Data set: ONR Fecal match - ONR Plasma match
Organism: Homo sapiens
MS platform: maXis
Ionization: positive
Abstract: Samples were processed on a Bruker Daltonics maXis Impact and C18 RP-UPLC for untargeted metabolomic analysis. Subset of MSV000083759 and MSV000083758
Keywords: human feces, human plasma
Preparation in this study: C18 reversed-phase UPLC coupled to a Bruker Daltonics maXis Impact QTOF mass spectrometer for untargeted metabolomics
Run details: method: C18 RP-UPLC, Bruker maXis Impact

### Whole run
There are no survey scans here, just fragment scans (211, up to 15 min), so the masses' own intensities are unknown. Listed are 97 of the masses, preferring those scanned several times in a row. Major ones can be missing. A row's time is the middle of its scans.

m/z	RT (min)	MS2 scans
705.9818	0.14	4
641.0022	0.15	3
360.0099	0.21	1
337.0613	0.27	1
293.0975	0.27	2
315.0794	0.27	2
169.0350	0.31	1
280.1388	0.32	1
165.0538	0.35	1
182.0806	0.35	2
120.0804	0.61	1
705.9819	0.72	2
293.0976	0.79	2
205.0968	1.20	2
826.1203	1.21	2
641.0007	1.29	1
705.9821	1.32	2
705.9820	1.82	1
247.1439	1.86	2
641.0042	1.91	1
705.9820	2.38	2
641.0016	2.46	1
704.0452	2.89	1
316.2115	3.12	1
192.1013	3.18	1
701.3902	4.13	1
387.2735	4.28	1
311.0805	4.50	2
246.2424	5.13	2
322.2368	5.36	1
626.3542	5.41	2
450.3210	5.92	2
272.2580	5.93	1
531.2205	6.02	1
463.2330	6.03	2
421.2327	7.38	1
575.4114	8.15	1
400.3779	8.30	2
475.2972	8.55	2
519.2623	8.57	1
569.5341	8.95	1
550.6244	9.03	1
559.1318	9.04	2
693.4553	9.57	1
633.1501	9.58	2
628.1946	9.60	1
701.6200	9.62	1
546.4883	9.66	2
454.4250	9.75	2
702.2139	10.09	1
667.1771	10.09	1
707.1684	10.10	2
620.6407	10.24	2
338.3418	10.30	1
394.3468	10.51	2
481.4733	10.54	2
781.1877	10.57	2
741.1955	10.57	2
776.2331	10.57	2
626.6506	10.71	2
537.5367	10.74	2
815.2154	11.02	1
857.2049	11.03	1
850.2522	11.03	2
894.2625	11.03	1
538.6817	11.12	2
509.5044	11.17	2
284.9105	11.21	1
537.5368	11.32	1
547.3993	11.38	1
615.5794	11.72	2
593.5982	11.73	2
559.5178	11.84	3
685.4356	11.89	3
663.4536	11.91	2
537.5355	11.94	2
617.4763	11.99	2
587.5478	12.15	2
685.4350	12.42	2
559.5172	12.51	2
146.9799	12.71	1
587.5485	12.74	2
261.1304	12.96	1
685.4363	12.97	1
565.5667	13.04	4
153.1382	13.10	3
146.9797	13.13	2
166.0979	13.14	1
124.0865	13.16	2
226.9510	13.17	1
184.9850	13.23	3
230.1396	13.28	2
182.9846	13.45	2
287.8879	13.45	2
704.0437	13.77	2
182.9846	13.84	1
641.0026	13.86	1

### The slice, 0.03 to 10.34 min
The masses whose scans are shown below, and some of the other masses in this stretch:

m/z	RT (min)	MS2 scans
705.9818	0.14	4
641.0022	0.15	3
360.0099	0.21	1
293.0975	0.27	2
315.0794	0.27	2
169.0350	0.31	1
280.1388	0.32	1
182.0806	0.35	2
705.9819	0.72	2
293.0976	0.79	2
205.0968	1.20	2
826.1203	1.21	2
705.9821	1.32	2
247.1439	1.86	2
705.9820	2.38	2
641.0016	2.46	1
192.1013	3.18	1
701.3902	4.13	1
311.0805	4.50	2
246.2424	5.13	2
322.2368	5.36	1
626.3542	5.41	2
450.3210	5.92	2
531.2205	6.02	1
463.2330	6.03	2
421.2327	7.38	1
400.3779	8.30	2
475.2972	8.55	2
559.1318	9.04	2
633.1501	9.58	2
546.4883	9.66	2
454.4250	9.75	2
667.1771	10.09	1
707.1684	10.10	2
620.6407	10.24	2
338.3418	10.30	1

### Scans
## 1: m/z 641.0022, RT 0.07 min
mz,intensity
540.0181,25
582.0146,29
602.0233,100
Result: Likely inorganic or metal-containing ion. This scan alone may not settle the call. Confidence 0.78.

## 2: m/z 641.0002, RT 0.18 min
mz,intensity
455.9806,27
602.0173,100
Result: Likely inorganic or metal-containing ion. This scan alone may not settle the call. Confidence 0.71.

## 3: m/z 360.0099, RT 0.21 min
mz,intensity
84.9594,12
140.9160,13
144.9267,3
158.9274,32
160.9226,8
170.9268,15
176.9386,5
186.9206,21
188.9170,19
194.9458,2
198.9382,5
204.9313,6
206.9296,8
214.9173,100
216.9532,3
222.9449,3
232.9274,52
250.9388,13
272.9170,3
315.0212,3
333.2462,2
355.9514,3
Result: Likely inorganic or metal-containing ion. Confidence 0.80.

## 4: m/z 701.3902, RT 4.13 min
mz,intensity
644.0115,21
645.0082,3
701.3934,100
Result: Tentative composition C30H62NaO16+. Another ion of the same compound would help confirm this.

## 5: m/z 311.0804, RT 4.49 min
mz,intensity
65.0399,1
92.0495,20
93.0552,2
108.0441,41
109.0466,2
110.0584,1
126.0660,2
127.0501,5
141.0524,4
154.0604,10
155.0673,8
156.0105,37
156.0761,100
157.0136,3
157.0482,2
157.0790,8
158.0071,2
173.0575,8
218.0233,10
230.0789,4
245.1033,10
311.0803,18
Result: Likely Sulfadimethoxine, COc1cc(NS(=O)(=O)c2ccc(N)cc2)nc(OC)n1 (C12H14N4O4S, [M+H]+). Confidence 0.79.
Chance of each structure for C12H14N4O4S [M+H]+:
  Sulfadimethoxine, COc1cc(NS(=O)(=O)c2ccc(N)cc2)nc(OC)n1 (0.79)
  sulphamoprine, COc1cc(OC)nc(NS(=O)(=O)c2ccc(N)cc2)n1 (0.09)
  Sulfadoxine, COc1ncnc(NS(=O)(=O)c2ccc(N)cc2)c1OC (0.05)
  not listed (0.07)
Peak assignments:
  92.0495 C6H6N+ (*c1ccc(N)cc1)
  108.0441 C6H6NO+
  127.0501 C5H7N2O2+
  154.0604 C6H8N3O2+ (*Nc1cc(OC)nc(OC)n1)
  156.0105 C6H6NO2S+ (*S(=O)(=O)c1ccc(N)cc1)
  156.0761 C6H10N3O2+ (*Nc1cc(OC)nc(OC)n1)
  245.1033 C12H13N4O2+ (loss of H2O2S)
  311.0803 C12H15N4O4S+ (precursor)

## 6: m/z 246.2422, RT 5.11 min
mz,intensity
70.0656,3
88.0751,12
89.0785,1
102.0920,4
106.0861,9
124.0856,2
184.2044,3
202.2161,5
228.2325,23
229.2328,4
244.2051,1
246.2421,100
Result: The ion is C14H32NO2+.

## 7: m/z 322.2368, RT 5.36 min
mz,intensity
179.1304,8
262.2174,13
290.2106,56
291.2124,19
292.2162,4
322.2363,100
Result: [M+H]+ of C19H31NO3; a weak lead is methyl 12-(5-hydroxy-6-methyl-2-pyridinyl)dodecanoate, COC(=O)CCCCCCCCCCCc1ccc(O)c(C)n1 or something close to it. Confidence 0.50.
Chance of each structure for C19H31NO3 [M+H]+:
  methyl 12-(5-hydroxy-6-methyl-2-pyridinyl)dodecanoate, COC(=O)CCCCCCCCCCCc1ccc(O)c(C)n1 (0.27)
  not listed (0.73)
Peak assignments:
  179.1304 C11H17NO+•
  290.2106 C18H28NO2+ (loss of CH4O)
  322.2363 C19H32NO3+ (precursor)

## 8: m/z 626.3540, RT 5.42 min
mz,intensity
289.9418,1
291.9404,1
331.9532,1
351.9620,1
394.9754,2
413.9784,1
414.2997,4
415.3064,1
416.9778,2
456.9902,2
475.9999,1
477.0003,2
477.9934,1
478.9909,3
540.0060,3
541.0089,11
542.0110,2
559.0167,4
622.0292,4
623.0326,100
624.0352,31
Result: The ion is C32H52NO11+. Much of the strong signal is not assigned to this ion.

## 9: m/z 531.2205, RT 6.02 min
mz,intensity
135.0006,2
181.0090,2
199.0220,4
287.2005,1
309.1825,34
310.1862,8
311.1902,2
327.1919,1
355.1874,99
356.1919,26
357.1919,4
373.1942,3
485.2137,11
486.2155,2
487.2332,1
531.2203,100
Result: Likely formula C26H36O10 ([M+Na]+, ion C26H36NaO10+). Confidence 0.90.
Peak assignments:
  355.1874 C20H28NaO4+
  485.2137 C25H34NaO8+ (loss of CH2O2)
  531.2203 C26H36NaO10+ (precursor)

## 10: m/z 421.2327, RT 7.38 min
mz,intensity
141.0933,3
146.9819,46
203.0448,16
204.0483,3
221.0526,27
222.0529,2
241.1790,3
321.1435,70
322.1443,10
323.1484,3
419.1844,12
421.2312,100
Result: Tentative composition C18H39NaO7P+. This spectrum alone may not be enough to confirm it. Confidence 0.55.
Chance of each structure for C18H39O7P [M+Na]+:
  Tri(butoxyethyl)phosphate, CCCCOCCOP(=O)(OCCOCCCC)OCCOCCCC (0.41)
  not listed (0.59)
Peak assignments:
  146.9819 C2H5NaO4P+
  241.1790 C14H25O3+
  321.1435 C12H27NaO6P+
  421.2312 C18H39NaO7P+ (precursor)

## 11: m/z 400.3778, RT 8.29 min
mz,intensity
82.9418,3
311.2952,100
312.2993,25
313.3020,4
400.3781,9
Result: The ion is C24H50NO3+. This scan alone may not settle the call.

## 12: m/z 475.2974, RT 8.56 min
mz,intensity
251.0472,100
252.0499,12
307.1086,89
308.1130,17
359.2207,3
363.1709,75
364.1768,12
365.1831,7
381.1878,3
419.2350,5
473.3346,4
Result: Likely formula C28H43O4P ([M+H]+, ion C28H44O4P+). Confidence 0.90.
Peak assignments:
  307.1086 C16H20O4P+
  363.1709 C20H28O4P+
  419.2350 C24H36O4P+ (loss of C4H8)

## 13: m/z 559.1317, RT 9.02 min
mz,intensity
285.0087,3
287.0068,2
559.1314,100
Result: Likely siloxane background ion. This scan alone may not settle the call. Confidence 0.93.

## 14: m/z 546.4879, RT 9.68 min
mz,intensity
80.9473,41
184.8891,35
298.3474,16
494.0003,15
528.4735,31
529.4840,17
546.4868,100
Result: Tentative composition C35H64NO3+. This scan alone may not settle the call.

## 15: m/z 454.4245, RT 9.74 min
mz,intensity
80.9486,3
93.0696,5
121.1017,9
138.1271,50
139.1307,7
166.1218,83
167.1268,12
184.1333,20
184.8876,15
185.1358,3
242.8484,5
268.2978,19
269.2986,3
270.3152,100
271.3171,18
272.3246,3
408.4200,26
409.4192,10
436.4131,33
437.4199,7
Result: [M+H]+ of C28H55NO3; a weak lead is 10-(octadecylamino)-10-oxodecanoic acid, CCCCCCCCCCCCCCCCCCNC(=O)CCCCCCCCC(=O)O or something close to it. Confidence 0.69.
Peak assignments:
  93.0696 C7H9+
  121.1017 C9H13+
  138.1271 C9H16N+
  166.1218 C10H16NO+
  184.1333 C10H18NO2+
  268.2978 C18H38N+
  270.3152 C18H40N+
  408.4200 C27H54NO+ (loss of CH2O2)
  436.4131 C28H54NO2+ (loss of H2O)

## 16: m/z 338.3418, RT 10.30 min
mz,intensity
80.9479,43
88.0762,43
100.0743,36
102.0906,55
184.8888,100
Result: Tentative composition C22H44NO+. This spectrum alone may not be enough to confirm it. Much of the strong signal is not assigned to this ion.

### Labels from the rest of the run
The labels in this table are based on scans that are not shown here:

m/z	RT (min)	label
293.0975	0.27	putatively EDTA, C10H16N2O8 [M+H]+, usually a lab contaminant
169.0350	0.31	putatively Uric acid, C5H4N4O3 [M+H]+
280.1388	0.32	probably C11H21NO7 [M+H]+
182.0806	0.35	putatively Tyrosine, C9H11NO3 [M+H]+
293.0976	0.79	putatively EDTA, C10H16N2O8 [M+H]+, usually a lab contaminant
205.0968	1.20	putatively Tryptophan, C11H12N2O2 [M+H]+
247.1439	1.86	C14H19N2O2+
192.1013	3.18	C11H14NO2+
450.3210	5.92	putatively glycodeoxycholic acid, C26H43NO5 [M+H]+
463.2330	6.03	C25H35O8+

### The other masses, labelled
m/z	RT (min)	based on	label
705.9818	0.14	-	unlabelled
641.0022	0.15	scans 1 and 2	probably an inorganic or metal-containing ion
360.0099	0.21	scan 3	probably an inorganic or metal-containing ion
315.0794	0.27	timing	probably [M+Na]+ of the molecule that gives 293.0975 (putatively EDTA), usually a lab contaminant
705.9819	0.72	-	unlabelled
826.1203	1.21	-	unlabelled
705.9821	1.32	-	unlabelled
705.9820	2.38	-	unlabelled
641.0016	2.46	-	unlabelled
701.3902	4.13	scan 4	tentatively C30H62NaO16+
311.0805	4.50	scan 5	likely Sulfadimethoxine, C12H14N4O4S [M+H]+, often an added standard
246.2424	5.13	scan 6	probably C14H32NO2+
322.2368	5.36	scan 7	tentatively methyl 12-(5-hydroxy-6-methyl-2-pyridinyl)dodecanoate or an isomer, C19H31NO3 [M+H]+
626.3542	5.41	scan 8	probably C32H52NO11+ (the spectrum may be mixed)
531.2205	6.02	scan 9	probably C26H36O10 [M+Na]+
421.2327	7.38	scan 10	tentatively C18H39NaO7P+
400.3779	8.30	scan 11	probably C24H50NO3+
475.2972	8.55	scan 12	probably C28H43O4P [M+H]+
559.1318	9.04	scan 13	probably a siloxane background ion
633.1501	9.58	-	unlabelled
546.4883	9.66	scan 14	tentatively C35H64NO3+
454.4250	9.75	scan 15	tentatively 10-(octadecylamino)-10-oxodecanoic acid or an isomer, C28H55NO3 [M+H]+, usually a lab contaminant
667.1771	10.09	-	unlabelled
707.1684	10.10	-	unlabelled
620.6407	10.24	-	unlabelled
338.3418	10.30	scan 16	tentatively C22H44NO+ (the spectrum may be mixed)

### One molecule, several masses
- At 0.27 min, 2 masses probably come from one molecule, putatively EDTA (C10H16N2O8), usually a lab contaminant: 293.0975 [M+H]+ and 315.0794 [M+Na]+.